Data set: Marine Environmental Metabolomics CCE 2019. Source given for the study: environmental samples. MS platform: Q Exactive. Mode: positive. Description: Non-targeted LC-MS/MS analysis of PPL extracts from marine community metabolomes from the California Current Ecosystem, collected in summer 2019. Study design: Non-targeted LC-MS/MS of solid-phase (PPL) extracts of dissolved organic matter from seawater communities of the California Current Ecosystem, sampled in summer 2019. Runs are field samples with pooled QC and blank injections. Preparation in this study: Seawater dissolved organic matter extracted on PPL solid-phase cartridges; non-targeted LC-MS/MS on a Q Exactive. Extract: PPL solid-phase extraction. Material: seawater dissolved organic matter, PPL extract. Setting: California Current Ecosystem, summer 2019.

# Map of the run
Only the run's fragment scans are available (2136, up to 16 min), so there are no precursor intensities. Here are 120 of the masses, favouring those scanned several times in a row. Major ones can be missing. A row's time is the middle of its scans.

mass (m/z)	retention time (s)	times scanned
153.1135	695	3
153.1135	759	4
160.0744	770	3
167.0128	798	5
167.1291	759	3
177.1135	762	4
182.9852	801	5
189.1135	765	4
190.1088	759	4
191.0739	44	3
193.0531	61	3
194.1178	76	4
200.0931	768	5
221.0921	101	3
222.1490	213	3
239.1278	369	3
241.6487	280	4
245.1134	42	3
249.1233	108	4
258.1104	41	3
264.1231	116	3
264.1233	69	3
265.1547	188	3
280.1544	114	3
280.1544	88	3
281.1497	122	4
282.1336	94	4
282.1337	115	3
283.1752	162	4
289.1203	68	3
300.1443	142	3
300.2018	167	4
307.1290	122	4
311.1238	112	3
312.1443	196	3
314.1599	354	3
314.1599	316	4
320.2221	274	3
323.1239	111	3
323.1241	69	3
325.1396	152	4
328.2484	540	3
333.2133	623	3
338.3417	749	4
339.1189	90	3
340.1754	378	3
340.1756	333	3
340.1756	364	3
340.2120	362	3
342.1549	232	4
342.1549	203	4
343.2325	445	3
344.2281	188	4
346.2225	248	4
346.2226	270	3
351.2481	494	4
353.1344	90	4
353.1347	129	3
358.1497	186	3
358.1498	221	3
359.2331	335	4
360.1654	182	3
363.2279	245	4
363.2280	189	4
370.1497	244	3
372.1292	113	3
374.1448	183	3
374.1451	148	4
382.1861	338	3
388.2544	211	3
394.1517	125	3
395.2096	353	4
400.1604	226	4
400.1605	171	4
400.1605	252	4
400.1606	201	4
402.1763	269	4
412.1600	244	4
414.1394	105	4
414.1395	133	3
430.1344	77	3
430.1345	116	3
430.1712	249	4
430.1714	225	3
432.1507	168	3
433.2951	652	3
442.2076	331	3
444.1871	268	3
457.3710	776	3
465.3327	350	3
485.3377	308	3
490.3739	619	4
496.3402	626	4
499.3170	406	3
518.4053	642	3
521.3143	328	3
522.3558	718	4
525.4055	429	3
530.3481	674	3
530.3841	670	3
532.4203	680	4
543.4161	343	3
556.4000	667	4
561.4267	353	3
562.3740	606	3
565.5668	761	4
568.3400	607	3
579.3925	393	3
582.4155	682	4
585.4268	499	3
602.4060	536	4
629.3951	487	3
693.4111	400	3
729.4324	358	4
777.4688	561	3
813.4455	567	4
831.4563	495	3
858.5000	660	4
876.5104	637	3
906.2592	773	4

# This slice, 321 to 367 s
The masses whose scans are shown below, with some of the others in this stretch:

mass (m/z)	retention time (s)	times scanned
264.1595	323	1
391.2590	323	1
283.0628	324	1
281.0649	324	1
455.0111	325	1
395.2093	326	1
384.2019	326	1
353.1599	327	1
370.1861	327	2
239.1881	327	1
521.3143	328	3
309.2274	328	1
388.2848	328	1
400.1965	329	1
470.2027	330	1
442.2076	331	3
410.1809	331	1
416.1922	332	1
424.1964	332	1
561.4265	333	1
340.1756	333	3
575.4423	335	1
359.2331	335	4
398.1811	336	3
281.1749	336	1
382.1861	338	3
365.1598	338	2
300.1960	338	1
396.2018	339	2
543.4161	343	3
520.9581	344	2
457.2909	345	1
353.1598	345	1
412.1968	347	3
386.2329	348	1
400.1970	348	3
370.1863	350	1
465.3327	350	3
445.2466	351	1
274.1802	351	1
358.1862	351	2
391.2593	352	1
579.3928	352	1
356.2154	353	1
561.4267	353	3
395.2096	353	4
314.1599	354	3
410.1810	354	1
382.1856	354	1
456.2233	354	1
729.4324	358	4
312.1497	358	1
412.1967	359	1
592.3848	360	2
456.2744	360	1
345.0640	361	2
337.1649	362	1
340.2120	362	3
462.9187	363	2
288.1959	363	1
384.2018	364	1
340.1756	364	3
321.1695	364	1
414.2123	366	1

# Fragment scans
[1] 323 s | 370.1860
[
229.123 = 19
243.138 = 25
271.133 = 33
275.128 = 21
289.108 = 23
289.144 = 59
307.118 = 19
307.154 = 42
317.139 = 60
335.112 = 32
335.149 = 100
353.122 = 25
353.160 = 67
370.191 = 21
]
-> Ion C18H28NO7+, likely [M+NH4]+ of C18H24O7; structure open. (p = 0.99).
Peak formulas, by exact mass:
- m/z 229.123 C15H17O2+
- m/z 243.138 C16H19O2+
- m/z 271.133 C17H19O3+
- m/z 275.128 C16H19O4+
- m/z 289.108 C16H17O5+
- m/z 289.144 C17H21O4+
- m/z 307.118 C16H19O6+
- m/z 307.154 C17H23O5+ (CH5NO2 lost)
- m/z 317.139 C18H21O5+ (2 H2O + NH3 lost)
- m/z 335.149 C18H23O6+ (H2O + NH3 lost)
- m/z 353.160 C18H25O7+ (NH3 lost)
- m/z 370.191 C18H28NO7+ (precursor)

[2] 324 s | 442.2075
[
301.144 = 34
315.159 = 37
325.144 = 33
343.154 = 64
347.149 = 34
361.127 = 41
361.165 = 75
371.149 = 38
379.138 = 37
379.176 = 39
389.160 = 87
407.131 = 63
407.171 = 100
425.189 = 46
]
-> Ion C21H32NO9+, likely [M+NH4]+ of C21H28O9; structure open. (p = 0.98).
Peak formulas, by exact mass:
- m/z 301.144 C18H21O4+
- m/z 315.159 C19H23O4+
- m/z 325.144 C20H21O4+
- m/z 343.154 C20H23O5+
- m/z 347.149 C19H23O6+
- m/z 361.165 C20H25O6+
- m/z 371.149 C21H23O6+
- m/z 379.176 C20H27O7+ (CH5NO2 lost)
- m/z 389.160 C21H25O7+ (2 H2O + NH3 lost)
- m/z 407.171 C21H27O8+ (H2O + NH3 lost)

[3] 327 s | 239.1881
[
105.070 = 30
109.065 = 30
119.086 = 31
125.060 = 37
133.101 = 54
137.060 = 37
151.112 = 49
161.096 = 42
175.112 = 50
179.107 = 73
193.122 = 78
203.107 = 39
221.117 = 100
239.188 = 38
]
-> No formula scored well. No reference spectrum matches.

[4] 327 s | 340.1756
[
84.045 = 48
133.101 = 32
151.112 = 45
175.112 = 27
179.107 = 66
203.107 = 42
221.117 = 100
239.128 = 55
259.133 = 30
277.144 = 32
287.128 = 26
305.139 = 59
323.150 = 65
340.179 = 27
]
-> Ion formula C17H26NO6+; adduct and structure open. (p = 1.00).
Peak formulas, by exact mass:
- m/z 84.045 C4H6NO+
- m/z 151.112 C10H15O+
- m/z 175.112 C12H15O+
- m/z 179.107 C11H15O2+
- m/z 203.107 C13H15O2+
- m/z 221.117 C13H17O3+
- m/z 239.128 C13H19O4+
- m/z 259.133 C16H19O3+
- m/z 277.144 C16H21O4+ (CH5NO2 lost)
- m/z 287.128 C17H19O4+ (2 H2O + NH3 lost)
- m/z 305.139 C17H21O5+ (H2O + NH3 lost)
- m/z 323.150 C17H23O6+ (NH3 lost)
- m/z 340.179 C17H26NO6+ (precursor)

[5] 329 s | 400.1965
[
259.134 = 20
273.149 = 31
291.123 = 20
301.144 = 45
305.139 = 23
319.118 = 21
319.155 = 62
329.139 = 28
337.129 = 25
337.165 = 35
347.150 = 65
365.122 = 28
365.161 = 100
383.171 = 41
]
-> Ion C19H30NO8+, likely [M+NH4]+ of C19H26O8; structure open. (p = 0.98).
Peak formulas, by exact mass:
- m/z 259.134 C16H19O3+
- m/z 273.149 C17H21O3+
- m/z 291.123 C16H19O5+
- m/z 301.144 C18H21O4+
- m/z 305.139 C17H21O5+
- m/z 319.118 C17H19O6+
- m/z 319.155 C18H23O5+
- m/z 329.139 C19H21O5+
- m/z 337.129 C17H21O7+
- m/z 337.165 C18H25O6+ (CH5NO2 lost)
- m/z 347.150 C19H23O6+ (2 H2O + NH3 lost)
- m/z 365.161 C19H25O7+ (H2O + NH3 lost)
- m/z 383.171 C19H27O8+ (NH3 lost)

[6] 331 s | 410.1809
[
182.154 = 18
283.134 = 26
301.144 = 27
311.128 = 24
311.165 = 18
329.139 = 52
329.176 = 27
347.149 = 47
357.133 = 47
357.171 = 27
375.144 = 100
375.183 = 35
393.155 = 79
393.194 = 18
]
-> Ion formula C20H28NO8+; adduct and structure open. (p = 0.99).
Peak formulas, by exact mass:
- m/z 182.154 C11H20NO+
- m/z 283.134 C18H19O3+
- m/z 301.144 C18H21O4+
- m/z 311.128 C19H19O4+
- m/z 329.139 C19H21O5+
- m/z 357.133 C20H21O6+ (2 H2O + NH3 lost)
- m/z 375.144 C20H23O7+ (H2O + NH3 lost)
- m/z 393.155 C20H25O8+ (NH3 lost)

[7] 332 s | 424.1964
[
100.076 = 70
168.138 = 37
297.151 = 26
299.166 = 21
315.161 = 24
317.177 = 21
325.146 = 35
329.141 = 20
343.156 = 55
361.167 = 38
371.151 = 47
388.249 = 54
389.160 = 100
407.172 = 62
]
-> Ion formula C21H30NO8+; adduct and structure open. (p = 0.98).
Peak formulas, by exact mass:
- m/z 168.138 C10H18NO+
- m/z 297.151 C19H21O3+
- m/z 315.161 C19H23O4+
- m/z 317.177 C19H25O4+
- m/z 325.146 C20H21O4+
- m/z 343.156 C20H23O5+
- m/z 361.167 C20H25O6+ (CH5NO2 lost)
- m/z 371.151 C21H23O6+ (2 H2O + NH3 lost)
- m/z 389.160 C21H25O7+ (H2O + NH3 lost)
- m/z 407.172 C21H27O8+ (NH3 lost)

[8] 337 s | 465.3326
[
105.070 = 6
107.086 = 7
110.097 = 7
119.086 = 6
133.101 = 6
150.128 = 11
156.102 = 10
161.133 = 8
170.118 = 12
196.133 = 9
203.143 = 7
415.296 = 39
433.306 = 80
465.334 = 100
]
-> Ion C26H45N2O5+, likely [M+H]+ of C26H44N2O5; structure open. (p = 0.87).
Peak formulas, by exact mass:
- m/z 105.070 C8H9+
- m/z 107.086 C8H11+
- m/z 110.097 C7H12N+
- m/z 119.086 C9H11+
- m/z 150.128 C10H16N+
- m/z 156.102 C8H14NO2+
- m/z 161.133 C12H17+
- m/z 170.118 C9H16NO2+
- m/z 196.133 C11H18NO2+
- m/z 203.143 C14H19O+
- m/z 415.296 C25H39N2O3+
- m/z 433.306 C25H41N2O4+ (CH4O lost)
- m/z 465.334 C26H45N2O5+ (precursor)

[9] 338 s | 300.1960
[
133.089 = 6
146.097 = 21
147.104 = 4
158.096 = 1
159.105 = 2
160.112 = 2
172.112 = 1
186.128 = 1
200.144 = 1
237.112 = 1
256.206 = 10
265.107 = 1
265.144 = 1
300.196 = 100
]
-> Ion formula C19H26NO2+; adduct and structure open. (p = 0.97).
Peak formulas, by exact mass:
- m/z 146.097 C10H12N+
- m/z 147.104 C10H13N+•
- m/z 158.096 C11H12N+
- m/z 160.112 C11H14N+
- m/z 172.112 C12H14N+
- m/z 186.128 C13H16N+
- m/z 200.144 C14H18N+
- m/z 256.206 C18H26N+ (CO2 lost)
- m/z 300.196 C19H26NO2+ (precursor)

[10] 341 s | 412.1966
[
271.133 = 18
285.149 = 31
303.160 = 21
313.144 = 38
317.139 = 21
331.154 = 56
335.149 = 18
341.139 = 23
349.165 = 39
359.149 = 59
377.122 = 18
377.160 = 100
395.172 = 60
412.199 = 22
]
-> Ion C20H30NO8+, likely [M+NH4]+ of C20H26O8; structure open. (p = 0.98).
Peak formulas, by exact mass:
- m/z 271.133 C17H19O3+
- m/z 285.149 C18H21O3+
- m/z 303.160 C18H23O4+
- m/z 313.144 C19H21O4+
- m/z 317.139 C18H21O5+
- m/z 331.154 C19H23O5+
- m/z 335.149 C18H23O6+ (C2H7NO2 lost)
- m/z 341.139 C20H21O5+
- m/z 349.165 C19H25O6+ (CH5NO2 lost)
- m/z 359.149 C20H23O6+ (2 H2O + NH3 lost)
- m/z 377.160 C20H25O7+ (H2O + NH3 lost)
- m/z 395.172 C20H27O8+ (NH3 lost)
- m/z 412.199 C20H30NO8+ (precursor)

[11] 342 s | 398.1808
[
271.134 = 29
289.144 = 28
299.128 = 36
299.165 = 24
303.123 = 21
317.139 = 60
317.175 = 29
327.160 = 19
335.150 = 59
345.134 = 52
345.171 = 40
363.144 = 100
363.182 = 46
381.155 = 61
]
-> Ion C19H28NO8+, likely [M+NH4]+ of C19H24O8; structure open. (p = 0.97).
Peak formulas, by exact mass:
- m/z 271.134 C17H19O3+
- m/z 289.144 C17H21O4+
- m/z 299.128 C18H19O4+
- m/z 303.123 C17H19O5+
- m/z 317.139 C18H21O5+
- m/z 335.150 C18H23O6+ (CH5NO2 lost)
- m/z 345.134 C19H21O6+ (2 H2O + NH3 lost)
- m/z 363.144 C19H23O7+ (H2O + NH3 lost)
- m/z 381.155 C19H25O8+ (NH3 lost)

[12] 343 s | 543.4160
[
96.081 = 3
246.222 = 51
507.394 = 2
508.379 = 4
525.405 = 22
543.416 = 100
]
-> Ion formula C33H55N2O4+; adduct and structure open. (p = 0.99).
Peak formulas, by exact mass:
- m/z 96.081 C6H10N+
- m/z 246.222 C17H28N+
- m/z 508.379 C33H50NO3+ (H2O + NH3 lost)
- m/z 525.405 C33H53N2O3+ (H2O lost)
- m/z 543.416 C33H55N2O4+ (precursor)

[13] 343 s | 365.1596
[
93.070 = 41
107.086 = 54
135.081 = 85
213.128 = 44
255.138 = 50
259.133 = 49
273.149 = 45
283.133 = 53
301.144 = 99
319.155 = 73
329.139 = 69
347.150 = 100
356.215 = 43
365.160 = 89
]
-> Ion formula C19H25O7+; adduct and structure open. (p = 1.00).
Peak formulas, by exact mass:
- m/z 93.070 C7H9+
- m/z 107.086 C8H11+
- m/z 135.081 C9H11O+
- m/z 213.128 C15H17O+
- m/z 255.138 C17H19O2+
- m/z 259.133 C16H19O3+
- m/z 273.149 C17H21O3+ (C2H4O4 lost)
- m/z 283.133 C18H19O3+
- m/z 301.144 C18H21O4+ (CH2O2 + H2O lost)
- m/z 319.155 C18H23O5+ (CH2O2 lost)
- m/z 329.139 C19H21O5+ (2 H2O lost)
- m/z 347.150 C19H23O6+ (H2O lost)
- m/z 365.160 C19H25O7+ (precursor)

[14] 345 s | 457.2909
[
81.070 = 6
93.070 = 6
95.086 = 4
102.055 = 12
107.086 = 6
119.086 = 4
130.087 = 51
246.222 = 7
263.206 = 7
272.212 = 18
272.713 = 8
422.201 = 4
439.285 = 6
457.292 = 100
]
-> Low-mass fragments fit 130.087 C6H12NO2+, 119.086 C9H11+, 107.086 C8H11+, 102.055 C4H8NO2+, 95.086 C7H11+, 93.070 C7H9+, 81.070 C6H9+. No formula scored well. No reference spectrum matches.

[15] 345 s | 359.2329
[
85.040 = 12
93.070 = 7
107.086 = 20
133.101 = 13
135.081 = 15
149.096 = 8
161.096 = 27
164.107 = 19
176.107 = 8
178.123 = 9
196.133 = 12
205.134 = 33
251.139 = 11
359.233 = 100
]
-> Ion formula C21H31N2O3+; adduct and structure open. (p = 0.93).
Peak formulas, by exact mass:
- m/z 85.040 C3H5N2O+
- m/z 93.070 C7H9+
- m/z 107.086 C8H11+
- m/z 135.081 C9H11O+
- m/z 149.096 C10H13O+
- m/z 161.096 C11H13O+
- m/z 164.107 C10H14NO+
- m/z 176.107 C11H14NO+
- m/z 178.123 C11H16NO+
- m/z 196.133 C11H18NO2+
- m/z 205.134 C12H17N2O+
- m/z 251.139 C13H19N2O3+
- m/z 359.233 C21H31N2O3+ (precursor)

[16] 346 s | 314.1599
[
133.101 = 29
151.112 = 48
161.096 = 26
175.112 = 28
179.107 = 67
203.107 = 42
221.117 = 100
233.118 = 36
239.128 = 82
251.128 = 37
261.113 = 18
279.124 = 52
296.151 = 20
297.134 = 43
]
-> Ion formula C15H24NO6+; adduct and structure open. (p = 0.99).
Peak formulas, by exact mass:
- m/z 151.112 C10H15O+
- m/z 161.096 C11H13O+
- m/z 175.112 C12H15O+
- m/z 179.107 C11H15O2+
- m/z 203.107 C13H15O2+
- m/z 221.117 C13H17O3+ (C2H7NO3 lost)
- m/z 233.118 C14H17O3+
- m/z 239.128 C13H19O4+ (C2H5NO2 lost)
- m/z 251.128 C14H19O4+ (CH5NO2 lost)
- m/z 261.113 C15H17O4+ (2 H2O + NH3 lost)
- m/z 279.124 C15H19O5+ (H2O + NH3 lost)
- m/z 296.151 C15H22NO5+ (H2O lost)
- m/z 297.134 C15H21O6+ (NH3 lost)

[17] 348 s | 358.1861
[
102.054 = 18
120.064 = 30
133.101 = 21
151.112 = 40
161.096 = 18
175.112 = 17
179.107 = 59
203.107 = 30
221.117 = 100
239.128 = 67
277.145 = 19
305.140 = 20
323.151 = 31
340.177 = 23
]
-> Ion formula C17H28NO7+; adduct and structure open. (p = 0.98).
Peak formulas, by exact mass:
- m/z 151.112 C10H15O+
- m/z 161.096 C11H13O+
- m/z 175.112 C12H15O+
- m/z 179.107 C11H15O2+
- m/z 221.117 C13H17O3+
- m/z 239.128 C13H19O4+
- m/z 277.145 C16H21O4+
- m/z 305.140 C17H21O5+ (2 H2O + NH3 lost)
- m/z 340.177 C17H26NO6+ (H2O lost)

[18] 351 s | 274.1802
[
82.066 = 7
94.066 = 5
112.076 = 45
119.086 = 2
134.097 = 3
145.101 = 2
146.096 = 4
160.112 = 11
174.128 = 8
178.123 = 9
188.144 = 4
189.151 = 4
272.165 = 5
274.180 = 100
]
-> Ion formula C17H24NO2+; adduct and structure open. (p = 1.00).
Peak formulas, by exact mass:
- m/z 82.066 C5H8N+
- m/z 94.066 C6H8N+
- m/z 112.076 C6H10NO+
- m/z 119.086 C9H11+
- m/z 134.097 C9H12N+
- m/z 146.096 C10H12N+
- m/z 160.112 C11H14N+
- m/z 174.128 C12H16N+
- m/z 178.123 C11H16NO+ (C6H8O lost)
- m/z 188.144 C13H18N+ (C4H6O2 lost)
- m/z 274.180 C17H24NO2+ (precursor)

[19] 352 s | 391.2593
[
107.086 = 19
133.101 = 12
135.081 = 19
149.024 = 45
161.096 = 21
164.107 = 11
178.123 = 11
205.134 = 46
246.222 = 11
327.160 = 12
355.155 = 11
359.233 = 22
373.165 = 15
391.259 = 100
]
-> Low-mass fragments fit 135.081 C9H11O+, 107.086 C8H11+. No formula scored well. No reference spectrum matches.

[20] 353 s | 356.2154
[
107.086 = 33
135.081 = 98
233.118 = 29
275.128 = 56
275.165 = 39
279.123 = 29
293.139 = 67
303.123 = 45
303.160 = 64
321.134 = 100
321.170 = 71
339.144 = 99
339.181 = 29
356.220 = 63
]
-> Low-mass fragments fit 135.081 C9H11O+, 107.086 C8H11+. No formula scored well. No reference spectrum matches.

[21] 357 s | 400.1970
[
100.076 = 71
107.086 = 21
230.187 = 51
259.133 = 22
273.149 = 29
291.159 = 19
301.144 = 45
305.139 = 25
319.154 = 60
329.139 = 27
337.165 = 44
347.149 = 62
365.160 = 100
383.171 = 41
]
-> Best ion formula, uncertain: C19H30NO8+. (p = 0.90).
Peak formulas, by exact mass:
- m/z 107.086 C8H11+
- m/z 259.133 C16H19O3+
- m/z 273.149 C17H21O3+
- m/z 291.159 C17H23O4+
- m/z 301.144 C18H21O4+
- m/z 305.139 C17H21O5+
- m/z 319.154 C18H23O5+
- m/z 329.139 C19H21O5+
- m/z 337.165 C18H25O6+ (CH5NO2 lost)
- m/z 347.149 C19H23O6+ (2 H2O + NH3 lost)
- m/z 365.160 C19H25O7+ (H2O + NH3 lost)
- m/z 383.171 C19H27O8+ (NH3 lost)

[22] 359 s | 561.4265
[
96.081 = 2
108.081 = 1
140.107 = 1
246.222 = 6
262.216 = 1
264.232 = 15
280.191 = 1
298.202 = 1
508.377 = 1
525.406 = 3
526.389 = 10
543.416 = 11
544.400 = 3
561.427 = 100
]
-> Ion formula C33H57N2O5+; adduct and structure open. (p = 1.00).
Peak formulas, by exact mass:
- m/z 96.081 C6H10N+
- m/z 108.081 C7H10N+
- m/z 140.107 C8H14NO+
- m/z 246.222 C17H28N+
- m/z 264.232 C17H30NO+
- m/z 280.191 C16H26NO3+
- m/z 298.202 C16H28NO4+
- m/z 525.406 C33H53N2O3+ (2 H2O lost)
- m/z 526.389 C33H52NO4+ (H2O + NH3 lost)
- m/z 543.416 C33H55N2O4+ (H2O lost)
- m/z 544.400 C33H54NO5+ (NH3 lost)
- m/z 561.427 C33H57N2O5+ (precursor)

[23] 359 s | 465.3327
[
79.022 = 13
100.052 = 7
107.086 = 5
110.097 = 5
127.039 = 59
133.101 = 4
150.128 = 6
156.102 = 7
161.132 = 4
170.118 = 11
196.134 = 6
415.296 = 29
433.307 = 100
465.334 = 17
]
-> Ion C26H45N2O5+, likely [M+H]+ of C26H44N2O5; structure open. This scan alone may not settle the call. (p = 0.77).
Peak formulas, by exact mass:
- m/z 107.086 C8H11+
- m/z 110.097 C7H12N+
- m/z 127.039 C6H7O3+
- m/z 150.128 C10H16N+
- m/z 156.102 C8H14NO2+
- m/z 161.132 C12H17+
- m/z 170.118 C9H16NO2+
- m/z 196.134 C11H18NO2+
- m/z 415.296 C25H39N2O3+
- m/z 433.307 C25H41N2O4+ (CH4O lost)
- m/z 465.334 C26H45N2O5+ (precursor)

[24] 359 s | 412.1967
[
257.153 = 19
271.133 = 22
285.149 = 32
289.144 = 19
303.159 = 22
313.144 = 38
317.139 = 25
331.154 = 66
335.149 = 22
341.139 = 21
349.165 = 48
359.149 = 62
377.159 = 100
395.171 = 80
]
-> Ion C20H30NO8+, likely [M+NH4]+ of C20H26O8; structure open. (p = 0.98).
Peak formulas, by exact mass:
- m/z 271.133 C17H19O3+
- m/z 285.149 C18H21O3+
- m/z 289.144 C17H21O4+
- m/z 303.159 C18H23O4+
- m/z 313.144 C19H21O4+
- m/z 317.139 C18H21O5+
- m/z 331.154 C19H23O5+
- m/z 335.149 C18H23O6+ (C2H7NO2 lost)
- m/z 341.139 C20H21O5+
- m/z 349.165 C19H25O6+ (CH5NO2 lost)
- m/z 359.149 C20H23O6+ (2 H2O + NH3 lost)
- m/z 395.171 C20H27O8+ (NH3 lost)

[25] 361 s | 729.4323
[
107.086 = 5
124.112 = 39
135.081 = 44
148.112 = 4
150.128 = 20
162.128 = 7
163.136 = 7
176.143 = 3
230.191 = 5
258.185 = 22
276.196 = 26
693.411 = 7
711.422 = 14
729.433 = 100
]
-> Best ion formula, uncertain: C40H61N2O10+. (p = 0.56).
Peak formulas, by exact mass:
- m/z 107.086 C8H11+
- m/z 124.112 C8H14N+
- m/z 135.081 C9H11O+
- m/z 148.112 C10H14N+
- m/z 150.128 C10H16N+
- m/z 162.128 C11H16N+
- m/z 163.136 C11H17N+•
- m/z 176.143 C12H18N+
- m/z 230.191 C16H24N+
- m/z 258.185 C17H24NO+
- m/z 276.196 C17H26NO2+
- m/z 693.411 C40H57N2O8+ (2 H2O lost)
- m/z 711.422 C40H59N2O9+ (H2O lost)
- m/z 729.433 C40H61N2O10+ (precursor)

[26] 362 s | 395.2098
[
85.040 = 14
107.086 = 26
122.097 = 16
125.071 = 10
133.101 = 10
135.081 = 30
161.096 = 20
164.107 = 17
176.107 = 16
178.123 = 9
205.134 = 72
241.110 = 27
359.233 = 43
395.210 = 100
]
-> Low-mass fragments fit 135.081 C9H11O+, 125.071 C6H9N2O+, 122.097 C8H12N+, 107.086 C8H11+, 85.040 C3H5N2O+. Tentative formulas, best first: C21H32ClN2O3+ 0.08. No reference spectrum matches.

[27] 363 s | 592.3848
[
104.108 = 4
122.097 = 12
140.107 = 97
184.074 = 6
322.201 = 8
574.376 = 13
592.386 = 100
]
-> Best ion formula, uncertain: C33H54NO8+. This scan alone may not settle the call. (p = 0.85).
Peak formulas, by exact mass:
- m/z 104.108 C5H14NO+
- m/z 122.097 C8H12N+
- m/z 140.107 C8H14NO+
- m/z 322.201 C18H28NO4+
- m/z 574.376 C33H52NO7+ (H2O lost)
- m/z 592.386 C33H54NO8+ (precursor)

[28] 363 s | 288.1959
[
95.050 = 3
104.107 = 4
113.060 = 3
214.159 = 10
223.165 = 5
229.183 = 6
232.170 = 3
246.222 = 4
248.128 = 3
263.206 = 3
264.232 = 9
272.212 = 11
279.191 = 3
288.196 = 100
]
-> Best ion formula, uncertain: C18H26NO2+.

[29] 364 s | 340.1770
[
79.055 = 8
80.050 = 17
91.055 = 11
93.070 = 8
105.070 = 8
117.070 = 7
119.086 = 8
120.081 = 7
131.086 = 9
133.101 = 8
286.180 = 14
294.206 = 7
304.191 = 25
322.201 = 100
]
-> Low-mass fragments fit 131.086 C10H11+, 120.081 C8H10N+, 119.086 C9H11+, 117.070 C9H9+, 105.070 C8H9+, 93.070 C7H9+, 91.055 C7H7+, 80.050 C5H6N+, 79.055 C6H7+. No formula scored well. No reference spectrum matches.

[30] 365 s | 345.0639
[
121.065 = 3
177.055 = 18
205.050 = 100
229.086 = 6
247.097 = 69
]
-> Ion C14H17O8S+, likely [M+H]+ of C14H16O8S; structure open. (p = 0.93).
Peak formulas, by exact mass:
- m/z 177.055 C10H9O3+
- m/z 205.050 C11H9O4+
- m/z 247.097 C14H15O4+ (H2O4S lost)

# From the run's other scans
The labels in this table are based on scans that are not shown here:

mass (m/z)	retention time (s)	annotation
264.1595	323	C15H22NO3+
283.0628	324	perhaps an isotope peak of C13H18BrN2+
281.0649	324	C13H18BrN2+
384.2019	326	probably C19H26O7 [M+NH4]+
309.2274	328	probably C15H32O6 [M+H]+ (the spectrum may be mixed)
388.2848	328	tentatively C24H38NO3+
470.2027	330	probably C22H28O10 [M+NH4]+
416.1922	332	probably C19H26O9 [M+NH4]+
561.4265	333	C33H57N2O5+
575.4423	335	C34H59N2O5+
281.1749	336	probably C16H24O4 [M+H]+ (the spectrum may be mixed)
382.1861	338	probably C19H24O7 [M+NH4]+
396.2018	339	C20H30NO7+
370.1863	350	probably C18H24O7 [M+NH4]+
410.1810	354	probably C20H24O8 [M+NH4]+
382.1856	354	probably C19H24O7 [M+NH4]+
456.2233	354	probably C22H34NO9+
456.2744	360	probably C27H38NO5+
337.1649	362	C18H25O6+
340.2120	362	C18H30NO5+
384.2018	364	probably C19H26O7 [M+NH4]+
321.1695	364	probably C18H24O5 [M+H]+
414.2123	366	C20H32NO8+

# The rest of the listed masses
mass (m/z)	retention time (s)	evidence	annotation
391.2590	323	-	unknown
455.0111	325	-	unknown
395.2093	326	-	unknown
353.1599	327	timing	probably [M+H]+ of the molecule that gives 370.1861 (C18H24O7)
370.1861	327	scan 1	probably C18H24O7 [M+NH4]+
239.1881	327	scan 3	unknown
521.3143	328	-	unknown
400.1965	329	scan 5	probably C19H26O8 [M+NH4]+
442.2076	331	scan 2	probably C21H28O9 [M+NH4]+
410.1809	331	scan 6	C20H28NO8+
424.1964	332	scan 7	C21H30NO8+
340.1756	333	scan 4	C17H26NO6+
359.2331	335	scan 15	C21H31N2O3+
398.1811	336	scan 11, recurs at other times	probably C19H24O8 [M+NH4]+ (perhaps background, or a peak's tail)
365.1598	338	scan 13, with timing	probably [M+H]+ of the molecule that gives 382.1861 (C19H24O7)
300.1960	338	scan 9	C19H26NO2+
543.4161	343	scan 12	C33H55N2O4+
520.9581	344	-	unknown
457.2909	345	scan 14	unknown
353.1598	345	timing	probably [M+H]+ of the molecule that gives 370.1863 (C18H24O7)
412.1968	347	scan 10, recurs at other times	probably C20H26O8 [M+NH4]+ (perhaps background, or a peak's tail)
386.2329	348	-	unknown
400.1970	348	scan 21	tentatively C19H30NO8+
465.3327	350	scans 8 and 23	probably C26H44N2O5 [M+H]+
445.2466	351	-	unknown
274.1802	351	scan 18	C17H24NO2+
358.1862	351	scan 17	C17H28NO7+
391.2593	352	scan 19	unknown
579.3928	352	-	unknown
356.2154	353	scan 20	unknown
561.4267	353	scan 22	C33H57N2O5+
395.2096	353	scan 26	unknown
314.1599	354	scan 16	C15H24NO6+
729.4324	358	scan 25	tentatively C40H61N2O10+
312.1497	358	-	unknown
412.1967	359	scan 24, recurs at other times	probably C20H26O8 [M+NH4]+ (perhaps background, or a peak's tail)
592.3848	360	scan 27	tentatively C33H54NO8+
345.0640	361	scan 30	probably C14H16O8S [M+H]+
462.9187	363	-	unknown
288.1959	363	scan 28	tentatively C18H26NO2+
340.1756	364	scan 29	unknown

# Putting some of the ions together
- At 327 s, 2 masses probably come from one molecule, C18H24O7: 370.1861 [M+NH4]+ and 353.1599 [M+H]+.
- At 338 s, 2 masses probably come from one molecule, C19H24O7: 382.1861 [M+NH4]+ and 365.1598 [M+H]+.
- At 350 s, 2 masses probably come from one molecule, C18H24O7: 370.1863 [M+NH4]+ and 353.1598 [M+H]+.